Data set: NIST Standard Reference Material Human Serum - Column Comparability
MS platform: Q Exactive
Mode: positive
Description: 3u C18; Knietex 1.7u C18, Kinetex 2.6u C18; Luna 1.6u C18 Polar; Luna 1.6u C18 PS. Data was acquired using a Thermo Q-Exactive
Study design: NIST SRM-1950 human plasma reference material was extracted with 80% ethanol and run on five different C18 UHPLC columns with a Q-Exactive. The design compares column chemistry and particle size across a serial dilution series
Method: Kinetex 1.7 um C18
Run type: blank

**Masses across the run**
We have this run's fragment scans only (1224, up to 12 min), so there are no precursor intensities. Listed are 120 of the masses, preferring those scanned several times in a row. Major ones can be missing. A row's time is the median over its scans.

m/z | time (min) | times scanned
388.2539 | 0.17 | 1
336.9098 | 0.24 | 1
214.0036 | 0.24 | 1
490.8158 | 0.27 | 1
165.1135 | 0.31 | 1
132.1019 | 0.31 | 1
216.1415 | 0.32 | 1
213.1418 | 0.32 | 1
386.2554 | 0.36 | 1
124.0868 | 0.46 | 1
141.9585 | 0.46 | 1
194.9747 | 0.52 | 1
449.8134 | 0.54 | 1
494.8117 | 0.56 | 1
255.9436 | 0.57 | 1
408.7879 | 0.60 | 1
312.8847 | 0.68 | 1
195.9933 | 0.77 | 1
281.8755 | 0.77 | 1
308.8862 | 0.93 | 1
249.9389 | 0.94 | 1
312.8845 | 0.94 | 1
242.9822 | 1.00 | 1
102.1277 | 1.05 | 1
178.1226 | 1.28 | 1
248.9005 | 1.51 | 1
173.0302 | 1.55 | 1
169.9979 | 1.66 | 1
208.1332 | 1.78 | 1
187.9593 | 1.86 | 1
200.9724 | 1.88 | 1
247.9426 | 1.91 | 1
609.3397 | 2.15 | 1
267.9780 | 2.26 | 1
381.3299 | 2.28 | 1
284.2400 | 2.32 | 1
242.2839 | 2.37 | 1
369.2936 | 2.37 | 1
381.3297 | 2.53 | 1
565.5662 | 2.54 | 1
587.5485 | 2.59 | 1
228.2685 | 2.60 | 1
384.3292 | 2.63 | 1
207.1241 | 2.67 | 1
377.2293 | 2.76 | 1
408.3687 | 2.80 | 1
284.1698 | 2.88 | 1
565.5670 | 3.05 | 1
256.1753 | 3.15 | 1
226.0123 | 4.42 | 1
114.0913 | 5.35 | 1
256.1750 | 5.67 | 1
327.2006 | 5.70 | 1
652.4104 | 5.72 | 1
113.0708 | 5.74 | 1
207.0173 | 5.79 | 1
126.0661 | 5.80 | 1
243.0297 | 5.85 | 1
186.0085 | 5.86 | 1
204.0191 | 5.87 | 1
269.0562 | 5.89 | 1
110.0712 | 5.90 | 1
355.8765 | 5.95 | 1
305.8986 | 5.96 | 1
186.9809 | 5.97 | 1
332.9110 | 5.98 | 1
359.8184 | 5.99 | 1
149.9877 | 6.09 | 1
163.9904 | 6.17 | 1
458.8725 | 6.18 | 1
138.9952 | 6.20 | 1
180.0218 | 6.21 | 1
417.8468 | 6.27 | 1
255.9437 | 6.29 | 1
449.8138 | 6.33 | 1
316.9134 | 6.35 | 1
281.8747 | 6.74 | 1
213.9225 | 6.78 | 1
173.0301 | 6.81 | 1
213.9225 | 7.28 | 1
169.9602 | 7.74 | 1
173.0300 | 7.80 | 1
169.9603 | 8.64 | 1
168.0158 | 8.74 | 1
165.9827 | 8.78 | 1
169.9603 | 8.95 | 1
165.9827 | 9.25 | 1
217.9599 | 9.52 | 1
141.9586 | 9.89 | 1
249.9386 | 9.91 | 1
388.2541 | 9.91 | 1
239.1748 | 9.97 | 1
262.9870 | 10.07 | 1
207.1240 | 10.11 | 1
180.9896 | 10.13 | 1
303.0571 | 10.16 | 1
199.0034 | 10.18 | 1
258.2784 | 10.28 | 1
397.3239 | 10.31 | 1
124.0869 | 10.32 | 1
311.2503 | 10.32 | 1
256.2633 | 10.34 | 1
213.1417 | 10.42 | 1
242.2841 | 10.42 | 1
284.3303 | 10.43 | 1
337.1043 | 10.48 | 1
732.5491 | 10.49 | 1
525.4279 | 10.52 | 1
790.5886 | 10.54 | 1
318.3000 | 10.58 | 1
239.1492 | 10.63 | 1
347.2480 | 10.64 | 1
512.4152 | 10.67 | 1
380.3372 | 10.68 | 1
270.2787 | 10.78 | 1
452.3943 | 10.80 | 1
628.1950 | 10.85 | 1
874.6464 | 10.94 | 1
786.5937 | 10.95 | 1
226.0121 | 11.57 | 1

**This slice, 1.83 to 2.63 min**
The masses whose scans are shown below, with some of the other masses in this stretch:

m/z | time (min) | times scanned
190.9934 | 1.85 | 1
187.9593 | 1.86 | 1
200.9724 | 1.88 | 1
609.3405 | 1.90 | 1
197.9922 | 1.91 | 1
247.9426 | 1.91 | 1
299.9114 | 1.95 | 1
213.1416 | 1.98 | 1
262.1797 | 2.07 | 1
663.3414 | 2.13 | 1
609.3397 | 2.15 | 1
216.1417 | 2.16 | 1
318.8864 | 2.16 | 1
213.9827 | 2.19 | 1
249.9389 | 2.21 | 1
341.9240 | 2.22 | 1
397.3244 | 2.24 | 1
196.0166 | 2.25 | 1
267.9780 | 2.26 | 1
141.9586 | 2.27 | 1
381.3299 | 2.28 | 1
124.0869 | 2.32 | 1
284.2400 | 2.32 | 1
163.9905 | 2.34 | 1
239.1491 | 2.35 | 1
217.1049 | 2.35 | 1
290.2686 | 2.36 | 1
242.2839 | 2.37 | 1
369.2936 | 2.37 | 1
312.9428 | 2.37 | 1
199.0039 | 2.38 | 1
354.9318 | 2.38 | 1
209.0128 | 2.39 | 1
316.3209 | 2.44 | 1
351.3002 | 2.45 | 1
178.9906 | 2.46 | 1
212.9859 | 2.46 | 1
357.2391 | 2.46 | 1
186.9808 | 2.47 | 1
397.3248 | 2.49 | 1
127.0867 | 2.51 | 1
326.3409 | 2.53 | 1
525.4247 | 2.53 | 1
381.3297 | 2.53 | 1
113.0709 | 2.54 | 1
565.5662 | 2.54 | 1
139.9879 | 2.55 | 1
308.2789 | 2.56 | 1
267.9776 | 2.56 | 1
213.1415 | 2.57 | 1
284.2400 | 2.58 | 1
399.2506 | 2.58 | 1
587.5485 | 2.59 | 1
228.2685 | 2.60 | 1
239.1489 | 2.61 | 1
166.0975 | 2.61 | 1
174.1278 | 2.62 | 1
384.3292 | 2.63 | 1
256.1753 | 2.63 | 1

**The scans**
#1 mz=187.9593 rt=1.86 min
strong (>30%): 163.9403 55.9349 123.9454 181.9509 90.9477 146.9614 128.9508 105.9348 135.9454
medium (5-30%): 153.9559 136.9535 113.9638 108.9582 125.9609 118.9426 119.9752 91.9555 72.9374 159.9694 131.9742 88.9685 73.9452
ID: Reads as inorganic or metal-containing ion. (p = 0.80)

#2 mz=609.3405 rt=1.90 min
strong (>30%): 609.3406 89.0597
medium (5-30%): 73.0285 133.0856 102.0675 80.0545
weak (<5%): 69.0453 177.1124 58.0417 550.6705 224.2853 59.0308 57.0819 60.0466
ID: [M+Na]+ of C34H50O8, probably Cc1cc(CCC(=O)OCCOCCOCCOC(=O)CCc2cc(C)c(O)c(C(C)(C)C)c2)cc(C(C)(C)C)c1O. Another ion of the same compound would help confirm this. (p = 0.79).
Fragment ions: 609.3406: precursor | 73.0285: C3H5O2+

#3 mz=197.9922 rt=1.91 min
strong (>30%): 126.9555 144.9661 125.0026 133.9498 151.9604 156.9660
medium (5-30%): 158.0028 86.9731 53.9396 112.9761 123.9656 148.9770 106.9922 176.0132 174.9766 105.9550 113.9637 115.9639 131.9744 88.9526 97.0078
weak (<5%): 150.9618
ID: Reads as inorganic or metal-containing ion. (p = 0.80)

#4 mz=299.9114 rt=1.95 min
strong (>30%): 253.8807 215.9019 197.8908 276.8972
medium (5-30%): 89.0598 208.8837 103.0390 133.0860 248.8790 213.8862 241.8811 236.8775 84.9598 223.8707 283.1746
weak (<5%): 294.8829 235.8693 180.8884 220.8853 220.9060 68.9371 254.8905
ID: Reads as inorganic or metal-containing ion. (p = 0.80)

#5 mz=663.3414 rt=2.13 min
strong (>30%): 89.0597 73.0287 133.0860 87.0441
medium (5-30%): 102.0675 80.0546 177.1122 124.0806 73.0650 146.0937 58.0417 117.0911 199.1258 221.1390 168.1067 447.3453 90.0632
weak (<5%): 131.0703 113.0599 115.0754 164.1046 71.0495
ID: Unassigned.

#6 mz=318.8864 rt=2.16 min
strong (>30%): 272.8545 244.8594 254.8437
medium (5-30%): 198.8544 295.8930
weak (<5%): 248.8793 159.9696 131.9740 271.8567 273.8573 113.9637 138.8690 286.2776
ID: Reads as inorganic or metal-containing ion. (p = 0.80)

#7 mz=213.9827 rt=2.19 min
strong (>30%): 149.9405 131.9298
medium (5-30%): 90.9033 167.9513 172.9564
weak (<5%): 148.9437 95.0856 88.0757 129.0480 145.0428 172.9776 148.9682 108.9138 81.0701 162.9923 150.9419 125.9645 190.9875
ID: Reads as inorganic or metal-containing ion. (p = 0.80)

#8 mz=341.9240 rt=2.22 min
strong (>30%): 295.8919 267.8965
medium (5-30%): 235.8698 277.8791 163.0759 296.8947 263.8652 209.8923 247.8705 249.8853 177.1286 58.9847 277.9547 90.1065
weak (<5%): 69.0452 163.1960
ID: Reads as inorganic or metal-containing ion. (p = 0.80)

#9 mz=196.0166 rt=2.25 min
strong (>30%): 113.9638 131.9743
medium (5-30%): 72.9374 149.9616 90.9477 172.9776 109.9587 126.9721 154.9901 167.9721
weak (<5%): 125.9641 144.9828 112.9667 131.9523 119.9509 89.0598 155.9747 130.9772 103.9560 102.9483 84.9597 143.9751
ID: Reads as inorganic or metal-containing ion. (p = 0.80)

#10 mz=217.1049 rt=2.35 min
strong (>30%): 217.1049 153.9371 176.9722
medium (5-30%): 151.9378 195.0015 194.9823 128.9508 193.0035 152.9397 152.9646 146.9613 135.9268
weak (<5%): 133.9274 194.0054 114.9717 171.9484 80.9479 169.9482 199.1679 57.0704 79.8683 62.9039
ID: Reads as inorganic or metal-containing ion. (p = 0.80)

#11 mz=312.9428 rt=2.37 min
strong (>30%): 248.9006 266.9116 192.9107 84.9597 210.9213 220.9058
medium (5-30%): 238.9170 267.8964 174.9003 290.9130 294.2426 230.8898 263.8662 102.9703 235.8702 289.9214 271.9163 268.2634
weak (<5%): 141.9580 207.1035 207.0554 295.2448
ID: Reads as inorganic or metal-containing ion. (p = 0.80)

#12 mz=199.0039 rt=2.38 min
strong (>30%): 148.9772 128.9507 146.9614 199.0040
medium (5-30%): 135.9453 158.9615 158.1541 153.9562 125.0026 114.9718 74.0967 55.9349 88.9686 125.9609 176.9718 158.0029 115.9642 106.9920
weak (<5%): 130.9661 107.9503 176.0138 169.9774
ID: Reads as inorganic or metal-containing ion. (p = 0.80)

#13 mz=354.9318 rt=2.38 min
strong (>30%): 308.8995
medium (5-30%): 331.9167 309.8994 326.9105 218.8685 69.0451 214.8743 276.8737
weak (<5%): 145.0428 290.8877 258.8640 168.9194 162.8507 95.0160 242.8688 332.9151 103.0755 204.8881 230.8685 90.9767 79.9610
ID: Reads as inorganic or metal-containing ion. (p = 0.80)

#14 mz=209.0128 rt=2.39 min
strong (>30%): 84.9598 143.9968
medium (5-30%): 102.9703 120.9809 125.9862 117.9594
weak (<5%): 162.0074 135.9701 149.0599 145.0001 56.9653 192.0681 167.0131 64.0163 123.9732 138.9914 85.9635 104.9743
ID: Reads as inorganic or metal-containing ion. (p = 0.80)

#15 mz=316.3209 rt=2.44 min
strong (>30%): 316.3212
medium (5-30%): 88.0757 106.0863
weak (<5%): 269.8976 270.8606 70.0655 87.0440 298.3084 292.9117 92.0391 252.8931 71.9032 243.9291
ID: Likely formula C19H41NO2 ([M+H]+, ion C19H42NO2+). (p = 0.79).
Fragment ions: 316.3212: precursor | 106.0863: C4H12NO2+ | 88.0757: C4H10NO+ | 87.0440: C4H7O2+ | 70.0655: C4H8N+
Possible structures (probability): 2-[2-hydroxyethyl(pentadecyl)amino]ethanol, CCCCCCCCCCCCCCCN(CCO)CCO as [M+H]+: 0.17 | FA 19:0, CCCCCCCCCCCCCCCCCCC(=O)O as [M+NH4]+: 0.15 | Methyl stearate, CCCCCCCCCCCCCCCCCC(=O)OC as [M+NH4]+: 0.11 | something else: 0.57

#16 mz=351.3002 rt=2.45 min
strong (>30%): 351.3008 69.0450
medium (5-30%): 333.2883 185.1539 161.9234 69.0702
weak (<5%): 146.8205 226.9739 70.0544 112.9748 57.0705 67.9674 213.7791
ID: Ion formula C21H39N2O2+; adduct and structure open. (p = 0.99).
Fragment ions: 351.3008: precursor | 333.2883: C21H37N2O+ loss of H2O | 185.1539: C11H21O2+ | 69.0702: C5H9+ | 69.0450: C3H5N2+ | 57.0705: C4H9+

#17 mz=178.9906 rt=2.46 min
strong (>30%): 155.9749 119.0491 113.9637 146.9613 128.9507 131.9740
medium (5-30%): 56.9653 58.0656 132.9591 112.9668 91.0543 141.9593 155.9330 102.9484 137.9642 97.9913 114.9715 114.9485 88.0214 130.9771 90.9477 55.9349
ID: Reads as inorganic or metal-containing ion. (p = 0.80)

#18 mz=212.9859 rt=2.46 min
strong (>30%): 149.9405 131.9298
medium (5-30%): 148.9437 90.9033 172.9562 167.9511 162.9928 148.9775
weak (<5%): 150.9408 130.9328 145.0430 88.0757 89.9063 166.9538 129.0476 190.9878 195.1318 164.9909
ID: Reads as inorganic or metal-containing ion. (p = 0.80)

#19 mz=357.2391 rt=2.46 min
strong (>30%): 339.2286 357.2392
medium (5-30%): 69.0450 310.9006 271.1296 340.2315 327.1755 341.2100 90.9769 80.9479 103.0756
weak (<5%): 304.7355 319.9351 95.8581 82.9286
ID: Neutral losses: H2O to 339.2286. Formula candidates: C18H33N2O5+, score 0.48.

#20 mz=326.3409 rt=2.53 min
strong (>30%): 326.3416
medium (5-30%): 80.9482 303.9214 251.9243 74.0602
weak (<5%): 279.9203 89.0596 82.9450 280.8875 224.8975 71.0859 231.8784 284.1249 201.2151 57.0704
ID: Best ion formula, uncertain: C21H44NO+. This spectrum alone may not be enough to confirm it.

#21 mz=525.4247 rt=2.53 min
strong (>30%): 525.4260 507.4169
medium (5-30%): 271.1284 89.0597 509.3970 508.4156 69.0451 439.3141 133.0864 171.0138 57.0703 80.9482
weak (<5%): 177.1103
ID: Level 4: C30H56N2O5 | [M+H]+.
Fragment ions: 525.4260: precursor | 509.3970: C29H53N2O5+ loss of CH4 | 507.4169: C30H55N2O4+ loss of H2O | 271.1284: C12H19N2O5+ | 69.0451: C3H5N2+ | 57.0703: C4H9+

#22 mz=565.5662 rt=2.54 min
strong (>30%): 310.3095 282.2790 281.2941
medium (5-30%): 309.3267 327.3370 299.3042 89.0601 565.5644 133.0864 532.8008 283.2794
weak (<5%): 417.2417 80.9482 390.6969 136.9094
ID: [M+H]+ of C36H72N2O2; a weak lead is N-[2-(hexadecanoylamino)ethyl]octadecanamide, CCCCCCCCCCCCCCCCCC(=O)NCCNC(=O)CCCCCCCCCCCCCCC or something close to it. (p = 0.52). Likely class: Fatty Acyls.
Fragment ions: 565.5644: precursor | 327.3370: C20H43N2O+ | 310.3095: C20H40NO+ | 309.3267: C20H41N2+ | 299.3042: C18H39N2O+ | 282.2790: C18H36NO+ | 281.2941: C18H37N2+
Possible structures for C36H72N2O2 [M+H]+ (probability): N-[2-(hexadecanoylamino)ethyl]octadecanamide, CCCCCCCCCCCCCCCCCC(=O)NCCNC(=O)CCCCCCCCCCCCCCC: 0.43 | something else: 0.57

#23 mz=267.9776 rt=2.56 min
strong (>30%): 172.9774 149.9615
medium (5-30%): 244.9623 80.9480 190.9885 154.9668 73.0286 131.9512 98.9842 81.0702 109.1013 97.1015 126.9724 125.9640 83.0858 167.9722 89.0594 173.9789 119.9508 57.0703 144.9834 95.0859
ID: Reads as inorganic or metal-containing ion. (p = 0.80)

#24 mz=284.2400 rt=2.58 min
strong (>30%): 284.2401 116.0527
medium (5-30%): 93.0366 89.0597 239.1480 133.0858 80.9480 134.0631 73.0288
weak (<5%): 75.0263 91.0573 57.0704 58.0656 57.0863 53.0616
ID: Unknown.

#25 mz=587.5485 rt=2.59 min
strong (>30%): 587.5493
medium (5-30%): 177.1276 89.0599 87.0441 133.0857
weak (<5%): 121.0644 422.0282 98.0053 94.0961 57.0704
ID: Comes out with scan 22, and together they fit one molecule, C36H72N2O2, as [M+H]+ there and [M+Na]+ here. [M+Na]+ of C36H72N2O2; a weak lead is N-[2-(hexadecanoylamino)ethyl]octadecanamide, CCCCCCCCCCCCCCCCCC(=O)NCCNC(=O)CCCCCCCCCCCCCCC or something close to it. Another ion of the same compound would help confirm this. (p = 0.69).
Fragment ions: 587.5493: precursor | 177.1276: C12H17O+ | 121.0644: C8H9O+ | 87.0441: C4H7O2+ | 57.0704: C4H9+

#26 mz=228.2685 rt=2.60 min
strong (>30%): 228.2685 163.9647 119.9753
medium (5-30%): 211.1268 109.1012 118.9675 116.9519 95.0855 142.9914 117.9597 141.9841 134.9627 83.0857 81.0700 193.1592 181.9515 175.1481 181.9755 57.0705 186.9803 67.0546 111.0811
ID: Best ion formula, uncertain: C15H34N+. Some main peaks are unassigned, so the spectrum may be mixed.

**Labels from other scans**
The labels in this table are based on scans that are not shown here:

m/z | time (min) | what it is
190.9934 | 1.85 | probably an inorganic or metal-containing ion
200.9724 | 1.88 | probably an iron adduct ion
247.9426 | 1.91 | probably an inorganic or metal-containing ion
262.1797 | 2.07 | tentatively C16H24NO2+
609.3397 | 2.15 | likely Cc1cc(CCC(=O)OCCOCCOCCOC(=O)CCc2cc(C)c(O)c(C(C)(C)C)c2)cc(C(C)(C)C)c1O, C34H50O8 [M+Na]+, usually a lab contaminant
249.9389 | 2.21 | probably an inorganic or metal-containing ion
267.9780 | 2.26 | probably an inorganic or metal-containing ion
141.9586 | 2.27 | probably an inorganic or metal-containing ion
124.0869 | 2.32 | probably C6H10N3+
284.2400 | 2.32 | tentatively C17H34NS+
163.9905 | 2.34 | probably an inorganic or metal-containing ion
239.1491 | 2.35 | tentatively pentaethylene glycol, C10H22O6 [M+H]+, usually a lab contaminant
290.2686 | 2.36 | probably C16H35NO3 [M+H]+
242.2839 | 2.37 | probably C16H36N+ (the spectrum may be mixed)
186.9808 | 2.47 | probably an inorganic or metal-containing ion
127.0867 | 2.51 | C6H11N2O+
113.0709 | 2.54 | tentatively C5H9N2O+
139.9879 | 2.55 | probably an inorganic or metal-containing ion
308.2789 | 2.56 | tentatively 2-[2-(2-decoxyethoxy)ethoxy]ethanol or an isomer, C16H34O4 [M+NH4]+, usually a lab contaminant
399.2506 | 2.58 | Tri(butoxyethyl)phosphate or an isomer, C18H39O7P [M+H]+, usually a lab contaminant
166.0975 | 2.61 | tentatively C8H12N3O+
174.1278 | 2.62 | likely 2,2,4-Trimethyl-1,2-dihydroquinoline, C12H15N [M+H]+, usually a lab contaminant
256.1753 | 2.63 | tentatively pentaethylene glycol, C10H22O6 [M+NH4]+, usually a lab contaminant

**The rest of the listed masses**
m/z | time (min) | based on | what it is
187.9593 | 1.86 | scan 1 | probably an inorganic or metal-containing ion
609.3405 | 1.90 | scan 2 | likely Cc1cc(CCC(=O)OCCOCCOCCOC(=O)CCc2cc(C)c(O)c(C(C)(C)C)c2)cc(C(C)(C)C)c1O, C34H50O8 [M+Na]+, usually a lab contaminant
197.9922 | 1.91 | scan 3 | probably an inorganic or metal-containing ion
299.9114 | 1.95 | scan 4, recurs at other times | probably an inorganic or metal-containing ion (perhaps background, or a peak's tail)
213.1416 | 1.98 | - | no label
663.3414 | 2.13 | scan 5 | no label
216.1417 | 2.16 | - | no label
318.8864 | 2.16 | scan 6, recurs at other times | probably an inorganic or metal-containing ion (perhaps background, or a peak's tail)
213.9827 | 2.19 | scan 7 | probably an inorganic or metal-containing ion
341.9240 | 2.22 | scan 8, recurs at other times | probably an inorganic or metal-containing ion (perhaps background, or a peak's tail)
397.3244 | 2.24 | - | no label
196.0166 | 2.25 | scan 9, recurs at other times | probably an inorganic or metal-containing ion (perhaps background, or a peak's tail)
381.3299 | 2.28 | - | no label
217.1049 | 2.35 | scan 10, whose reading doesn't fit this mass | no label
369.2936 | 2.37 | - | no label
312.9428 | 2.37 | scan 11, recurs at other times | probably an inorganic or metal-containing ion (perhaps background, or a peak's tail)
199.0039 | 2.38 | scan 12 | probably an inorganic or metal-containing ion
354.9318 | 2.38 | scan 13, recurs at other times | probably an inorganic or metal-containing ion (perhaps background, or a peak's tail)
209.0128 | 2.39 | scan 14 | probably an inorganic or metal-containing ion
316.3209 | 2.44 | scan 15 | probably C19H41NO2 [M+H]+
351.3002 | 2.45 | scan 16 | C21H39N2O2+
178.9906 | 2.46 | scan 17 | probably an inorganic or metal-containing ion
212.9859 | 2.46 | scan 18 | probably an inorganic or metal-containing ion
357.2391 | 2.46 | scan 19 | no label
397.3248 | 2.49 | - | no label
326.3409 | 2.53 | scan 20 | tentatively C21H44NO+
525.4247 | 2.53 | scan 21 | probably C30H56N2O5 [M+H]+
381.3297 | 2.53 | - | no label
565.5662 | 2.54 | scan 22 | tentatively N-[2-(hexadecanoylamino)ethyl]octadecanamide or an isomer, C36H72N2O2 [M+H]+, usually a lab contaminant
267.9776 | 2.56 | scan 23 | probably an inorganic or metal-containing ion
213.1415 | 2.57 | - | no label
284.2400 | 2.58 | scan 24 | no label
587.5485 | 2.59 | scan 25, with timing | probably [M+Na]+ of the molecule that gives 565.5662 (tentatively N-[2-(hexadecanoylamino)ethyl]octadecanamide or an isomer), usually a lab contaminant
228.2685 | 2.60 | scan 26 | tentatively C15H34N+ (the spectrum may be mixed)
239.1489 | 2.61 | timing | probably [M+H]+ of the molecule that gives 256.1753 (tentatively pentaethylene glycol), usually a lab contaminant
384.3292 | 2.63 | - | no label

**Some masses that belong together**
- At 2.54 min, 2 masses probably come from one molecule, tentatively N-[2-(hexadecanoylamino)ethyl]octadecanamide or an isomer (C36H72N2O2), usually a lab contaminant: 565.5662 [M+H]+ and 587.5485 [M+Na]+.
- At 2.63 min, 2 masses probably come from one molecule, tentatively pentaethylene glycol (C10H22O6), usually a lab contaminant: 256.1753 [M+NH4]+ and 239.1489 [M+H]+.